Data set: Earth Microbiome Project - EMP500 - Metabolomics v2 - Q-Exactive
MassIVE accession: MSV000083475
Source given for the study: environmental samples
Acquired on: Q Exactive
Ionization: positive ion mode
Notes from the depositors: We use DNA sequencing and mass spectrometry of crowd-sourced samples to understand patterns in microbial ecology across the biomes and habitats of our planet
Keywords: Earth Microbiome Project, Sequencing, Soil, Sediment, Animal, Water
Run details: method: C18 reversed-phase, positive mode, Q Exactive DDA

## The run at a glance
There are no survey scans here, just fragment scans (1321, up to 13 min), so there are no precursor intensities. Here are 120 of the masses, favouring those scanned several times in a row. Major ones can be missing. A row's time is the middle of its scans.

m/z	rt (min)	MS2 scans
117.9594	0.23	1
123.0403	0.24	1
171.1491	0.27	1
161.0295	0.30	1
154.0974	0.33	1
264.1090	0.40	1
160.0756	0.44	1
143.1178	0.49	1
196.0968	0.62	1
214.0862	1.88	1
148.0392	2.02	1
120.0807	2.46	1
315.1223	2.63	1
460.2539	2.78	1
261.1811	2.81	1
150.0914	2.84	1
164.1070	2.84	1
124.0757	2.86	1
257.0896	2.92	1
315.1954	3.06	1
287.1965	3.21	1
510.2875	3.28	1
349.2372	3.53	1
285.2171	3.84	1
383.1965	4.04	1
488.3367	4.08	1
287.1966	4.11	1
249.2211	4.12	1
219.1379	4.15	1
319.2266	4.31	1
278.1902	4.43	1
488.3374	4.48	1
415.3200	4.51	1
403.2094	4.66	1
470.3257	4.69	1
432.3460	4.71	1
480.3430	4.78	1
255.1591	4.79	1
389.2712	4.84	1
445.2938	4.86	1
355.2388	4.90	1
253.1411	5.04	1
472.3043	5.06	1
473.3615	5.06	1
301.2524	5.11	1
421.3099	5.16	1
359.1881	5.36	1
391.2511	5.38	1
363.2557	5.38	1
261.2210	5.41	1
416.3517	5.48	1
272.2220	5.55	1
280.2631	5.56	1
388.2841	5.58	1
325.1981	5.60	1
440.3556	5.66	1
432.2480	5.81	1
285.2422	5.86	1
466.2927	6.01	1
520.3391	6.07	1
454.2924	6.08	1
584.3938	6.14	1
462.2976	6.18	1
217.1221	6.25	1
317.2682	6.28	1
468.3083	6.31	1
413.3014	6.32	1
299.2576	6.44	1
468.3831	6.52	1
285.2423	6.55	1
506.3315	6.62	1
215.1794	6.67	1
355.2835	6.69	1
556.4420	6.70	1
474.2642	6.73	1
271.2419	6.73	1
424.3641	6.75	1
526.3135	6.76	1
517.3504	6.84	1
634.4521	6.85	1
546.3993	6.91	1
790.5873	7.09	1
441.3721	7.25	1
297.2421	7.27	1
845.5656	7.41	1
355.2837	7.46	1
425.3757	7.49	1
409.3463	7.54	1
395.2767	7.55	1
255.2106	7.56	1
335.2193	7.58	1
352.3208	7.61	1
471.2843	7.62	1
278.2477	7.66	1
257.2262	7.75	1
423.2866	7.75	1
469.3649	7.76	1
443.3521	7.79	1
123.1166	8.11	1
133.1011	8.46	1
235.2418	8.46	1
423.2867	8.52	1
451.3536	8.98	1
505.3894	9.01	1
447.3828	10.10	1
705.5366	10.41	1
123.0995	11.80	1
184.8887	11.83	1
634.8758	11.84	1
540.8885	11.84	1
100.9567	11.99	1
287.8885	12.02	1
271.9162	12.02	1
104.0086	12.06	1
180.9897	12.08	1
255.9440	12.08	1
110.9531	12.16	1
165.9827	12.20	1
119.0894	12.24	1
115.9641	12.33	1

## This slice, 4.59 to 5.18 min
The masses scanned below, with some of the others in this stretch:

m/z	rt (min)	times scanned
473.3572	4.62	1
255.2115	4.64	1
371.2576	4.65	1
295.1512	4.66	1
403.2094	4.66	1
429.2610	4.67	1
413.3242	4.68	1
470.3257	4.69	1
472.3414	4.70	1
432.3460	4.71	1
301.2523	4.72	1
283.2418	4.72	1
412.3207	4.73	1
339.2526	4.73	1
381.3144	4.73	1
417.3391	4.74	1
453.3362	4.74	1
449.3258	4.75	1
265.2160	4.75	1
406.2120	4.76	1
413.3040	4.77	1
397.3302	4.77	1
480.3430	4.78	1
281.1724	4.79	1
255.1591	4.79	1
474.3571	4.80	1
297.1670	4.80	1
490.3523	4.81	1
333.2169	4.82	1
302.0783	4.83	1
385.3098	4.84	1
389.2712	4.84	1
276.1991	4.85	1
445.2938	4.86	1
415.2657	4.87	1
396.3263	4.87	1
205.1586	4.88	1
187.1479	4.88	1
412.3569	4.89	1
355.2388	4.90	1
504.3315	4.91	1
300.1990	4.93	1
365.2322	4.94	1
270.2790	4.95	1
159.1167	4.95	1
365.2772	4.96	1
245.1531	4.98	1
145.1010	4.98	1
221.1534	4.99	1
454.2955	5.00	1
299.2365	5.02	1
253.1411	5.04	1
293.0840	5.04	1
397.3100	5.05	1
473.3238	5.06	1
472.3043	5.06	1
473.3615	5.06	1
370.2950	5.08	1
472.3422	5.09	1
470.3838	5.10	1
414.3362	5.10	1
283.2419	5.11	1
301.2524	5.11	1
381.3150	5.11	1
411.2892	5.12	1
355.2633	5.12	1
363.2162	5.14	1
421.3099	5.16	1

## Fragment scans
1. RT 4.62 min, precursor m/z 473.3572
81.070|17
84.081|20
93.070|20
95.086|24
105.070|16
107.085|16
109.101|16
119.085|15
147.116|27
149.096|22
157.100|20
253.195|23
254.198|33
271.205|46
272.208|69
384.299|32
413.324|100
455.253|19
Fragments with one fitting formula: 149.096 C10H13O+, 147.116 C11H15+, 119.085 C9H11+, 109.101 C8H13+, 107.085 C8H11+, 105.070 C8H9+, 95.086 C7H11+, 93.070 C7H9+, 84.081 C5H10N+, 81.070 C6H9+.

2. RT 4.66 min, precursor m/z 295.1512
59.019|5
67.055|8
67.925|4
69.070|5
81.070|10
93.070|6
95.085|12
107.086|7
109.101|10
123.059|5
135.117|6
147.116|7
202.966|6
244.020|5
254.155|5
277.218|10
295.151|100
The ion is C14H24NaO5+. This ion alone may not settle the call. Estimated probability 0.92.
Peaks:
- m/z 67.055 C5H7+
- m/z 69.070 C5H9+
- m/z 81.070 C6H9+
- m/z 93.070 C7H9+
- m/z 95.085 C7H11+
- m/z 107.086 C8H11+
- m/z 109.101 C8H13+
- m/z 135.117 C10H15+
- m/z 147.116 C11H15+
- m/z 295.151 C14H24NaO5+ precursor

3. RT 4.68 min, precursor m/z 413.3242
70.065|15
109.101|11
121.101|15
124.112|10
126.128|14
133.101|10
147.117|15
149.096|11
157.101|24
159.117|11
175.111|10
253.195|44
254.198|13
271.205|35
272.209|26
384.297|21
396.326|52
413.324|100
Fragments with one fitting formula: 159.117 C12H15+, 157.101 C12H13+, 149.096 C10H13O+, 147.117 C11H15+, 133.101 C10H13+, 126.128 C8H16N+, 124.112 C8H14N+, 109.101 C8H13+, 70.065 C4H8N+.

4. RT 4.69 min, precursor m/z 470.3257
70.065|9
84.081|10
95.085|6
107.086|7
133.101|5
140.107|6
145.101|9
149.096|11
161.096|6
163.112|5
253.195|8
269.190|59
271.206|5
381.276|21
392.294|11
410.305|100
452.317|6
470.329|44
The ion is C29H44NO4+. Estimated probability 0.97. Likely class: Steroids and steroid derivatives.
Peaks:
- m/z 70.065 C4H8N+
- m/z 84.081 C5H10N+
- m/z 95.085 C7H11+
- m/z 107.086 C8H11+
- m/z 133.101 C10H13+
- m/z 140.107 C8H14NO+
- m/z 145.101 C11H13+
- m/z 149.096 C10H13O+
- m/z 161.096 C11H13O+
- m/z 163.112 C11H15O+
- m/z 253.195 C19H25+
- m/z 269.190 C19H25O+
- m/z 271.206 C19H27O+
- m/z 392.294 C27H38NO+
- m/z 410.305 C27H40NO2+
- m/z 452.317 C29H42NO3+
- m/z 470.329 C29H44NO4+ precursor

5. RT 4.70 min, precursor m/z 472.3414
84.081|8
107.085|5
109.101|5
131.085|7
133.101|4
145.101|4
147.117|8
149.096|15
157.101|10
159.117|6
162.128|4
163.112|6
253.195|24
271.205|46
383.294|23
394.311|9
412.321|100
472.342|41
The ion is C29H46NO4+. Estimated probability 1.00.
Peaks:
- m/z 84.081 C5H10N+
- m/z 107.085 C8H11+
- m/z 109.101 C8H13+
- m/z 131.085 C10H11+
- m/z 147.117 C11H15+
- m/z 149.096 C10H13O+
- m/z 157.101 C12H13+
- m/z 159.117 C12H15+
- m/z 163.112 C11H15O+
- m/z 253.195 C19H25+
- m/z 271.205 C19H27O+
- m/z 383.294 C26H39O2+
- m/z 394.311 C27H40NO+
- m/z 412.321 C27H42NO2+
- m/z 472.342 C29H46NO4+ precursor

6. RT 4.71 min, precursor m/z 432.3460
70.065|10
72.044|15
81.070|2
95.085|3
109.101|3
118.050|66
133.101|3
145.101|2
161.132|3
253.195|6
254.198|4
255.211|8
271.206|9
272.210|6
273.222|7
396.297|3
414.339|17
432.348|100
The ion is C27H46NO3+. Estimated probability 0.96. Likely class: Steroids and steroid derivatives. This scan alone may not settle the call.
Peaks:
- m/z 70.065 C4H8N+
- m/z 72.044 C3H6NO+
- m/z 95.085 C7H11+
- m/z 109.101 C8H13+
- m/z 118.050 C4H8NO3+
- m/z 133.101 C10H13+
- m/z 161.132 C12H17+
- m/z 255.211 C19H27+
- m/z 271.206 C19H27O+
- m/z 273.222 C19H29O+
- m/z 432.348 C27H46NO3+ precursor

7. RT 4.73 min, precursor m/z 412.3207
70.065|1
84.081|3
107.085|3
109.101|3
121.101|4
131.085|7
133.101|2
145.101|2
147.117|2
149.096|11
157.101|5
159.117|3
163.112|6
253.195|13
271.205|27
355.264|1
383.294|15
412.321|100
The ion is C27H42NO2+. Estimated probability 1.00.
Peaks:
- m/z 70.065 C4H8N+
- m/z 84.081 C5H10N+
- m/z 107.085 C8H11+
- m/z 109.101 C8H13+
- m/z 131.085 C10H11+
- m/z 133.101 C10H13+
- m/z 145.101 C11H13+
- m/z 147.117 C11H15+
- m/z 149.096 C10H13O+
- m/z 157.101 C12H13+
- m/z 159.117 C12H15+
- m/z 163.112 C11H15O+
- m/z 253.195 C19H25+
- m/z 271.205 C19H27O+
- m/z 383.294 C26H39O2+
- m/z 412.321 C27H42NO2+ precursor

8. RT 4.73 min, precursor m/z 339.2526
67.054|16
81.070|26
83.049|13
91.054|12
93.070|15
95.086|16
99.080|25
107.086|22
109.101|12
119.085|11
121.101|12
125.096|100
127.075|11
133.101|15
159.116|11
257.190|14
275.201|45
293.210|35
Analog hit: FA 18:2;O3 | [M+H-H2O]+ | delta +28.0313 | +C2H4. That gives C20H35O4+. Reads as C2H4 more (chain two carbons longer, or two methyls). The scaffold is a hypothesis.
Peaks:
- m/z 67.054 C5H7+
- m/z 81.070 C6H9+
- m/z 83.049 C5H7O+
- m/z 91.054 C7H7+
- m/z 93.070 C7H9+
- m/z 95.086 C7H11+
- m/z 107.086 C8H11+
- m/z 109.101 C8H13+
- m/z 119.085 C9H11+
- m/z 125.096 C8H13O+
- m/z 133.101 C10H13+
- m/z 159.116 C12H15+
- m/z 257.190 C18H25O+
- m/z 275.201 C18H27O2+
- m/z 293.210 C18H29O3+

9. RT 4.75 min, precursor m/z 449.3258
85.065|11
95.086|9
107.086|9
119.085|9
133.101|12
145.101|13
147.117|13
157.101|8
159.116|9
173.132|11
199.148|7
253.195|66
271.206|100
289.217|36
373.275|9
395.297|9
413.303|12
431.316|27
The ion is C27H45O5+. Estimated probability 1.00.
Peaks:
- m/z 85.065 C5H9O+
- m/z 95.086 C7H11+
- m/z 107.086 C8H11+
- m/z 119.085 C9H11+
- m/z 133.101 C10H13+
- m/z 145.101 C11H13+
- m/z 147.117 C11H15+
- m/z 157.101 C12H13+
- m/z 159.116 C12H15+
- m/z 173.132 C13H17+
- m/z 199.148 C15H19+
- m/z 271.206 C19H27O+
- m/z 289.217 C19H29O2+
- m/z 413.303 C27H41O3+
- m/z 431.316 C27H43O4+

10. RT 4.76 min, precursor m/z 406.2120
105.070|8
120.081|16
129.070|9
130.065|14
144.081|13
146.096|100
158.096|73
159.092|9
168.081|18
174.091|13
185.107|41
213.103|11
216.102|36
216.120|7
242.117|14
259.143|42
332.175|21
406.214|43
Tentative formulas, best first: C24H28N3O3+, score 0.79. The first would be C24H27N3O3 as [M+H]+. If C24H28N3O3+: fragments: 332.175 C21H22N3O+, 259.143 C15H19N2O2+, 242.117 C15H16NO2+, 216.102 C13H14NO2+, 185.107 C12H13N2+, 174.091 C11H12NO+, 168.081 C12H10N+, 159.092 C10H11N2+, 158.096 C11H12N+, 146.096 C10H12N+, 144.081 C10H10N+, 130.065 C9H8N+, 129.070 C10H9+, 120.081 C8H10N+, 105.070 C8H9+.

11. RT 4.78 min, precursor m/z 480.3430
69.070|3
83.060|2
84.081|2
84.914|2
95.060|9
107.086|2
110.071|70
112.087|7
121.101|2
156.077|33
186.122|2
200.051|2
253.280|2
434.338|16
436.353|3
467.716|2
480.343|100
Likely formula C26H45N3O5 ([M+H]+, ion C26H46N3O5+). Estimated probability 0.96.
Ranked candidates for C26H45N3O5 [M+H]+:
- O=C(O)CCCCCCCCCCCCCCCCCCC(=O)NC(Cc1cnc[nH]1)C(=O)O (in silico) (0.23)
- something else (0.77)
Peaks:
- m/z 95.060 C5H7N2+
- m/z 110.071 C5H8N3+
- m/z 112.087 C5H10N3+
- m/z 156.077 C6H10N3O2+
- m/z 434.338 C25H44N3O3+
- m/z 436.353 C25H46N3O3+
- m/z 480.343 C26H46N3O5+ precursor

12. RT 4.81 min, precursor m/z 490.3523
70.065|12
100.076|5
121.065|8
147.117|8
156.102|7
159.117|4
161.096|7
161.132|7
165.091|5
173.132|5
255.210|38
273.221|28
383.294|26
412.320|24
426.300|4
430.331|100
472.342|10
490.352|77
The ion is C29H48NO5+. Estimated probability 1.00.
Peaks:
- m/z 70.065 C4H8N+
- m/z 100.076 C5H10NO+
- m/z 121.065 C8H9O+
- m/z 147.117 C11H15+
- m/z 156.102 C8H14NO2+
- m/z 159.117 C12H15+
- m/z 161.096 C11H13O+
- m/z 161.132 C12H17+
- m/z 165.091 C10H13O2+
- m/z 173.132 C13H17+
- m/z 255.210 C19H27+
- m/z 273.221 C19H29O+
- m/z 383.294 C26H39O2+
- m/z 412.320 C27H42NO2+
- m/z 426.300 C27H40NO3+
- m/z 430.331 C27H44NO3+
- m/z 472.342 C29H46NO4+
- m/z 490.352 C29H48NO5+ precursor

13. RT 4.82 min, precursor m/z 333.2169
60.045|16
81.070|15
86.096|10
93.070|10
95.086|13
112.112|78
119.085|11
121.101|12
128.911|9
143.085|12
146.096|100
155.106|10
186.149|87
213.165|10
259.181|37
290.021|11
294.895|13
Likely formula C19H28N2O3 ([M+H]+, ion C19H29N2O3+). Estimated probability 0.79.
Peaks:
- m/z 60.045 C2H6NO+
- m/z 81.070 C6H9+
- m/z 86.096 C5H12N+
- m/z 93.070 C7H9+
- m/z 95.086 C7H11+
- m/z 112.112 C7H14N+
- m/z 119.085 C9H11+
- m/z 143.085 C11H11+
- m/z 146.096 C10H12N+
- m/z 155.106 C9H15O2+
- m/z 186.149 C10H20NO2+
- m/z 259.181 C16H23N2O+

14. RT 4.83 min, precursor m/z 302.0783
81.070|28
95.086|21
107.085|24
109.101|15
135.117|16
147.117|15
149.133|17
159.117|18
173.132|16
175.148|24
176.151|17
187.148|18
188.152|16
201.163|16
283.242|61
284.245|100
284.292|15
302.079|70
Fragments with one fitting formula: 149.133 C11H17+, 147.117 C11H15+, 135.117 C10H15+, 109.101 C8H13+, 107.085 C8H11+, 95.086 C7H11+, 81.070 C6H9+.

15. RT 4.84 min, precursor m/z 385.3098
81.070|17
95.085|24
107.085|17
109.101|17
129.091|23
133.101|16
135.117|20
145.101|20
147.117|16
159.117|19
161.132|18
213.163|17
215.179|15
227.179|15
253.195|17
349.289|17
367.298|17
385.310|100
Level 3: related to the [M+H-H2O]+ ion of 24-oxocholesterol (LMST01010133), CC(C)C(=O)CCC(C)C1CCC2C3CC=C4CC(O)CCC4(C)C3CCC12C, with +O -CH2 (+1.9793 Da). That gives C26H41O2+. Treat the relationship as a lead only.
Peaks:
- m/z 81.070 C6H9+
- m/z 95.085 C7H11+
- m/z 107.085 C8H11+
- m/z 109.101 C8H13+
- m/z 129.091 C7H13O2+
- m/z 133.101 C10H13+
- m/z 135.117 C10H15+
- m/z 145.101 C11H13+
- m/z 147.117 C11H15+
- m/z 159.117 C12H15+
- m/z 161.132 C12H17+
- m/z 213.163 C16H21+
- m/z 215.179 C16H23+
- m/z 253.195 C19H25+
- m/z 367.298 C26H39O+
- m/z 385.310 C26H41O2+ precursor

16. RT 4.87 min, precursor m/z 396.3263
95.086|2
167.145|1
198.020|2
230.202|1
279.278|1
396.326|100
Ion formula probably C27H42NO+. This ion alone may not settle the call.

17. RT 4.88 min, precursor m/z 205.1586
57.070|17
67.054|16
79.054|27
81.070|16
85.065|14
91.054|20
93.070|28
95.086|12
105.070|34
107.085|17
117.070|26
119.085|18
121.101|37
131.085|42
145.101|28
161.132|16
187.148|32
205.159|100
The ion is C14H21O+. Estimated probability 1.00.
Ranked candidates for C14H20O [M+H]+:
- tetradeca-2,4,6,8-tetraenal, CCCCCC=CC=CC=CC=CC=O (0.08)
- something else (0.92)
Peaks:
- m/z 57.070 C4H9+
- m/z 67.054 C5H7+
- m/z 79.054 C6H7+
- m/z 81.070 C6H9+
- m/z 85.065 C5H9O+
- m/z 91.054 C7H7+
- m/z 93.070 C7H9+
- m/z 95.086 C7H11+
- m/z 105.070 C8H9+
- m/z 107.085 C8H11+
- m/z 117.070 C9H9+
- m/z 119.085 C9H11+
- m/z 131.085 C10H11+
- m/z 145.101 C11H13+
- m/z 161.132 C12H17+
- m/z 187.148 C14H19+
- m/z 205.159 C14H21O+ precursor

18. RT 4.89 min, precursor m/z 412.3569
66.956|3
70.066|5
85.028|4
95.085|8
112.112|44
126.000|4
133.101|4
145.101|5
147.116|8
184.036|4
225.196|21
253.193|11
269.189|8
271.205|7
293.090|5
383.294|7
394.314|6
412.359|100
The ion is C28H46NO+. Estimated probability 0.95.
Peaks:
- m/z 70.066 C4H8N+
- m/z 95.085 C7H11+
- m/z 112.112 C7H14N+
- m/z 133.101 C10H13+
- m/z 145.101 C11H13+
- m/z 147.116 C11H15+
- m/z 269.189 C19H25O+
- m/z 271.205 C19H27O+
- m/z 412.359 C28H46NO+ precursor

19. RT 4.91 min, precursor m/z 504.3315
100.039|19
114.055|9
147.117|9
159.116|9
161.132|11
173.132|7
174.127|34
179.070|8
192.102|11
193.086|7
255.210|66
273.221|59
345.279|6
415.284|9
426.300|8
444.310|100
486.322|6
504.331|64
The ion is C29H46NO6+. Estimated probability 1.00.
Peaks:
- m/z 100.039 C4H6NO2+
- m/z 114.055 C5H8NO2+
- m/z 147.117 C11H15+
- m/z 159.116 C12H15+
- m/z 161.132 C12H17+
- m/z 173.132 C13H17+
- m/z 174.127 C12H16N+
- m/z 179.070 C10H11O3+
- m/z 192.102 C11H14NO2+
- m/z 193.086 C11H13O3+
- m/z 255.210 C19H27+
- m/z 273.221 C19H29O+
- m/z 345.279 C23H37O2+
- m/z 415.284 C26H39O4+
- m/z 426.300 C27H40NO3+
- m/z 444.310 C27H42NO4+
- m/z 486.322 C29H44NO5+
- m/z 504.331 C29H46NO6+ precursor

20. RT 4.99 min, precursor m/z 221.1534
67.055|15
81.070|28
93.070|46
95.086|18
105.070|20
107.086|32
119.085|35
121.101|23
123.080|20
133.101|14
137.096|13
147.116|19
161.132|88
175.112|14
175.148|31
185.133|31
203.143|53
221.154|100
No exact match. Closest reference: Valerenic acid, CC(=CC1CCC(C)C2CCC(C)=C12)C(=O)O ([M+H]+ 235.1693), shifted by -14.0157 (-CH2). So [M+H]+ of C14H20O2. Probably one CH2 fewer (demethylated form or lower homolog); the site is not known. The link is tentative.
Peaks:
- m/z 67.055 C5H7+
- m/z 81.070 C6H9+
- m/z 93.070 C7H9+
- m/z 95.086 C7H11+
- m/z 105.070 C8H9+
- m/z 107.086 C8H11+
- m/z 119.085 C9H11+
- m/z 123.080 C8H11O+
- m/z 133.101 C10H13+
- m/z 137.096 C9H13O+
- m/z 147.116 C11H15+
- m/z 161.132 C12H17+
- m/z 175.112 C12H15O+
- m/z 175.148 C13H19+
- m/z 185.133 C14H17+
- m/z 203.143 C14H19O+
- m/z 221.154 C14H21O2+ precursor

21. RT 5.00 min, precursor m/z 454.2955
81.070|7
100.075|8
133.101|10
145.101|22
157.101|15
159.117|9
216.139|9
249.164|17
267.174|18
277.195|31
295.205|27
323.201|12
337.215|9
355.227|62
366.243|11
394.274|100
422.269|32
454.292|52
Precursor loses CH4O to 422.269, C2H4O2 to 394.274. Tentative formulas, best first: C28H40NO4+, score 0.84. The first would be C28H39NO4 as [M+H]+. If C28H40NO4+: fragments: 422.269 C27H36NO3+, 394.274 C26H36NO2+, 366.243 C24H32NO2+, 355.227 C23H31O3+, 337.215 C23H29O2+, 323.201 C22H27O2+, 295.205 C21H27O+, 277.195 C21H25+, 267.174 C19H23O+, 249.164 C19H21+, 216.139 C14H18NO+, 159.117 C12H15+, 157.101 C12H13+, 145.101 C11H13+, 133.101 C10H13+, 100.075 C5H10NO+, 81.070 C6H9+.

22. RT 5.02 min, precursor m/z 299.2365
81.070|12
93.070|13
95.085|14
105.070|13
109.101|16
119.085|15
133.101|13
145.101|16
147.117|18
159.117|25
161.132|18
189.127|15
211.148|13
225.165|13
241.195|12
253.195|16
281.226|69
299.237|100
pregnenolone, C21H32O2, [M+H-H2O]+, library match (level 2). SMILES CC(=O)C1CCC2C3CC=C4CC(O)CCC4(C)C3CCC12C.
Peaks:
- m/z 81.070 C6H9+
- m/z 93.070 C7H9+
- m/z 95.085 C7H11+
- m/z 105.070 C8H9+
- m/z 109.101 C8H13+
- m/z 119.085 C9H11+
- m/z 133.101 C10H13+
- m/z 145.101 C11H13+
- m/z 147.117 C11H15+
- m/z 159.117 C12H15+
- m/z 161.132 C12H17+
- m/z 189.127 C13H17O+
- m/z 211.148 C16H19+
- m/z 225.165 C17H21+
- m/z 241.195 C18H25+
- m/z 253.195 C19H25+
- m/z 281.226 C21H29+
- m/z 299.237 C21H31O+ precursor

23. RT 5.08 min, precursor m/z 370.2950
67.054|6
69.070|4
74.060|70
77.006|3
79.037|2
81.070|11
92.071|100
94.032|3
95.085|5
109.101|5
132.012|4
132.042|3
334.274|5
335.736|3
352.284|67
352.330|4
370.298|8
The ion is C21H40NO4+. Estimated probability 1.00.
Peaks:
- m/z 67.054 C5H7+
- m/z 74.060 C3H8NO+
- m/z 81.070 C6H9+
- m/z 92.071 C3H10NO2+
- m/z 95.085 C7H11+
- m/z 109.101 C8H13+
- m/z 334.274 C21H36NO2+
- m/z 352.284 C21H38NO3+
- m/z 370.298 C21H40NO4+ precursor

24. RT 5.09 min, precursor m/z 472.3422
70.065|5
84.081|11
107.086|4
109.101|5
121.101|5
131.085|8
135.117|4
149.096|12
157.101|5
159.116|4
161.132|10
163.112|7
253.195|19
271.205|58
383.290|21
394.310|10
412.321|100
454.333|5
The ion is C29H46NO4+. Estimated probability 1.00. Likely class: Steroids and steroid derivatives.
Peaks:
- m/z 70.065 C4H8N+
- m/z 84.081 C5H10N+
- m/z 109.101 C8H13+
- m/z 131.085 C10H11+
- m/z 135.117 C10H15+
- m/z 149.096 C10H13O+
- m/z 157.101 C12H13+
- m/z 161.132 C12H17+
- m/z 163.112 C11H15O+
- m/z 253.195 C19H25+
- m/z 271.205 C19H27O+
- m/z 394.310 C27H40NO+
- m/z 412.321 C27H42NO2+

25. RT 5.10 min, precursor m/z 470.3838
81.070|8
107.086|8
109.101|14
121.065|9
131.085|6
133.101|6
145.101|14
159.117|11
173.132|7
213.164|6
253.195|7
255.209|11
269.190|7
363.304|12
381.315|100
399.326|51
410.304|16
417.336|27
Likely formula C27H48O5 ([M+NH4]+, ion C27H52NO5+). Estimated probability 0.96.
Ranked candidates for C27H48O5 [M+NH4]+:
- 5beta-Bufol, CC(CCCC(C)(O)CO)C1CCC2C3C(O)CC4CC(O)CCC4(C)C3CC(O)C12C (0.14)
- 5b-Cholestane-3a,7a,12a,24,25-pentol, CC(CCC(O)C(C)(C)O)C1CCC2C3C(O)CC4CC(O)CCC4(C)C3CC(O)C12C (0.08)
- 5b-Cholestane-3a,7a,12a,23R,25-pentol, CC(CC(O)CC(C)(C)O)C1CCC2C3C(O)CC4CC(O)CCC4(C)C3CC(O)C12C (0.05)
- 5beta-cholestane-3alpha,7alpha,12alpha,24,26-pentol, CC(CO)C(O)CCC(C)C1CCC2C3C(O)CC4CC(O)CCC4(C)C3CC(O)C12C (0.04)
- something else (0.69)
Peaks:
- m/z 81.070 C6H9+
- m/z 107.086 C8H11+
- m/z 109.101 C8H13+
- m/z 121.065 C8H9O+
- m/z 131.085 C10H11+
- m/z 133.101 C10H13+
- m/z 145.101 C11H13+
- m/z 159.117 C12H15+
- m/z 173.132 C13H17+
- m/z 213.164 C16H21+
- m/z 253.195 C19H25+
- m/z 381.315 C27H41O+
- m/z 399.326 C27H43O2+
- m/z 417.336 C27H45O3+

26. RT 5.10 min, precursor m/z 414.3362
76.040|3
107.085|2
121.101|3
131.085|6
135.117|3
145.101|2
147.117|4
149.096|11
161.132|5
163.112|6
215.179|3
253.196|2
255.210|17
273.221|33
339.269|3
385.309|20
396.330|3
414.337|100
The ion is C27H44NO2+. Estimated probability 1.00.
Peaks:
- m/z 76.040 C2H6NO2+
- m/z 107.085 C8H11+
- m/z 131.085 C10H11+
- m/z 135.117 C10H15+
- m/z 145.101 C11H13+
- m/z 147.117 C11H15+
- m/z 149.096 C10H13O+
- m/z 161.132 C12H17+
- m/z 163.112 C11H15O+
- m/z 215.179 C16H23+
- m/z 255.210 C19H27+
- m/z 273.221 C19H29O+
- m/z 339.269 C24H35O+
- m/z 385.309 C26H41O2+
- m/z 414.337 C27H44NO2+ precursor

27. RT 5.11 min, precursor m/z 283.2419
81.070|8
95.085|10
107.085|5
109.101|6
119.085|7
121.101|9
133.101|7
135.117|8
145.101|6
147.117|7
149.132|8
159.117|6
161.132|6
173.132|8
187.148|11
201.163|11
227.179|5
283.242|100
The ion is C21H31+. Estimated probability 0.97.
Peaks:
- m/z 81.070 C6H9+
- m/z 95.085 C7H11+
- m/z 107.085 C8H11+
- m/z 109.101 C8H13+
- m/z 119.085 C9H11+
- m/z 133.101 C10H13+
- m/z 135.117 C10H15+
- m/z 145.101 C11H13+
- m/z 147.117 C11H15+
- m/z 149.132 C11H17+
- m/z 159.117 C12H15+
- m/z 161.132 C12H17+
- m/z 173.132 C13H17+
- m/z 187.148 C14H19+
- m/z 201.163 C15H21+
- m/z 227.179 C17H23+
- m/z 283.242 C21H31+ precursor

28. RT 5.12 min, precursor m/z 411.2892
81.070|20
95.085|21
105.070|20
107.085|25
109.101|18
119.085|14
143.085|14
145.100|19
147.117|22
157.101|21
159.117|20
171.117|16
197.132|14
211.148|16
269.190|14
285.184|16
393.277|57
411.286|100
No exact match. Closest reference: 9-acetyl-17-hydroxy-10,14-dimethyl-20-oxahexacyclo[11.9.0.0<2,10>.0<4,9>.0<14, 19>.0<19,21>]docosane, CC(=O)C12CCCCC1CC1C3CC4OC45CC(O)CCC5(C)C3CCC12C ([M+H-H2O]+ 369.2788), shifted by +42.0106 (+C2H2O). Ion formula C27H39O3+. Treat the relationship as a lead only.
Peaks:
- m/z 81.070 C6H9+
- m/z 95.085 C7H11+
- m/z 105.070 C8H9+
- m/z 107.085 C8H11+
- m/z 109.101 C8H13+
- m/z 119.085 C9H11+
- m/z 143.085 C11H11+
- m/z 145.100 C11H13+
- m/z 147.117 C11H15+
- m/z 157.101 C12H13+
- m/z 159.117 C12H15+
- m/z 171.117 C13H15+
- m/z 197.132 C15H17+
- m/z 211.148 C16H19+
- m/z 269.190 C19H25O+
- m/z 393.277 C27H37O2+
- m/z 411.286 C27H39O3+ precursor

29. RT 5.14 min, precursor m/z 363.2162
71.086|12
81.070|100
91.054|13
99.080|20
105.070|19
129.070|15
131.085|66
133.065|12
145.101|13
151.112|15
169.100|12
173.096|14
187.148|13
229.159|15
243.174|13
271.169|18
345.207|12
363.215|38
The ion is C21H31O5+. Estimated probability 1.00.
Peaks:
- m/z 71.086 C5H11+
- m/z 81.070 C6H9+
- m/z 91.054 C7H7+
- m/z 99.080 C6H11O+
- m/z 105.070 C8H9+
- m/z 129.070 C10H9+
- m/z 131.085 C10H11+
- m/z 133.065 C9H9O+
- m/z 145.101 C11H13+
- m/z 151.112 C10H15O+
- m/z 169.100 C13H13+
- m/z 173.096 C12H13O+
- m/z 187.148 C14H19+
- m/z 229.159 C16H21O+
- m/z 243.174 C17H23O+
- m/z 271.169 C18H23O2+
- m/z 345.207 C21H29O4+
- m/z 363.215 C21H31O5+ precursor

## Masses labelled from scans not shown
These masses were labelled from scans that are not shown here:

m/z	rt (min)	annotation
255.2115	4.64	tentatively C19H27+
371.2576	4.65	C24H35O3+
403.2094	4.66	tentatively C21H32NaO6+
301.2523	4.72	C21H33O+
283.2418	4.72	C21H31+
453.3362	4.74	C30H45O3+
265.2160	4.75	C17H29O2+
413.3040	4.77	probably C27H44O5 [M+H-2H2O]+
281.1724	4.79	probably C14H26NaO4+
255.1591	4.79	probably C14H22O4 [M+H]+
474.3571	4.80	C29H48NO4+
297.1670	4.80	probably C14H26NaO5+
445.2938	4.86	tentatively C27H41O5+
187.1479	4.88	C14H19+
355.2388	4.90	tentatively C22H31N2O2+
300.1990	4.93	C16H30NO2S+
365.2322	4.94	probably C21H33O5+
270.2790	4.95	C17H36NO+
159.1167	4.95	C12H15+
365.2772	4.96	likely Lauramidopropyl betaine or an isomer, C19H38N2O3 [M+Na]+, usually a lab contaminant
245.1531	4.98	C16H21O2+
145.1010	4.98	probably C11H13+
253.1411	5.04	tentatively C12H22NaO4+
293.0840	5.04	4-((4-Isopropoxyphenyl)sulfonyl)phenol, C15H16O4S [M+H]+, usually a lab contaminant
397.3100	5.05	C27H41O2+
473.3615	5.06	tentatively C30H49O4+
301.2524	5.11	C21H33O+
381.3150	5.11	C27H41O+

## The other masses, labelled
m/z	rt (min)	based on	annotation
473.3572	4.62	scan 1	unknown
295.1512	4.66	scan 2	probably C14H24NaO5+
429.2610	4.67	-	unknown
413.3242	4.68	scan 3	unknown
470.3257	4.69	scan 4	C29H44NO4+
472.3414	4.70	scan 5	C29H46NO4+
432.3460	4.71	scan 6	probably C27H46NO3+
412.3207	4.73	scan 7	C27H42NO2+
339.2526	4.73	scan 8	C20H35O4+
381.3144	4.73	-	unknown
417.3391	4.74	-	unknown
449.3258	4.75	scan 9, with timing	probably [M+H]+ of the molecule that gives 413.3040 (C27H44O5)
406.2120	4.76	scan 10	unknown
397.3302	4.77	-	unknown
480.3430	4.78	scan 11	probably C26H45N3O5 [M+H]+
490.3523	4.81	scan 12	C29H48NO5+
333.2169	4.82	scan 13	probably C19H28N2O3 [M+H]+
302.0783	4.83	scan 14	unknown
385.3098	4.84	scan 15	C26H41O2+
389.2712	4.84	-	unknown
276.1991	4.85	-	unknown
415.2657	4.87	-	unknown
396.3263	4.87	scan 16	tentatively C27H42NO+
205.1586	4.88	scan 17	C14H21O+
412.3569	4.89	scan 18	C28H46NO+
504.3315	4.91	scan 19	C29H46NO6+
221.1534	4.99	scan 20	probably C14H20O2 [M+H]+
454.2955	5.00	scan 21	unknown
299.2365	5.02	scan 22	putatively pregnenolone, C21H32O2 [M+H-H2O]+
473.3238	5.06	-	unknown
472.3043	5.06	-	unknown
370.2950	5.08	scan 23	C21H40NO4+
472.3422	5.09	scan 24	C29H46NO4+
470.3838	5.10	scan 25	probably C27H48O5 [M+NH4]+
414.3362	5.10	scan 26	C27H44NO2+
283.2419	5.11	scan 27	C21H31+
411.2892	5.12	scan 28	C27H39O3+
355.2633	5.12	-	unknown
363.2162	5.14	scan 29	C21H31O5+
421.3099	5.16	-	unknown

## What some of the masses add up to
- At 4.77 min, 2 masses probably come from one molecule, C27H44O5: 413.3040 [M+H-2H2O]+ and 449.3258 [M+H]+.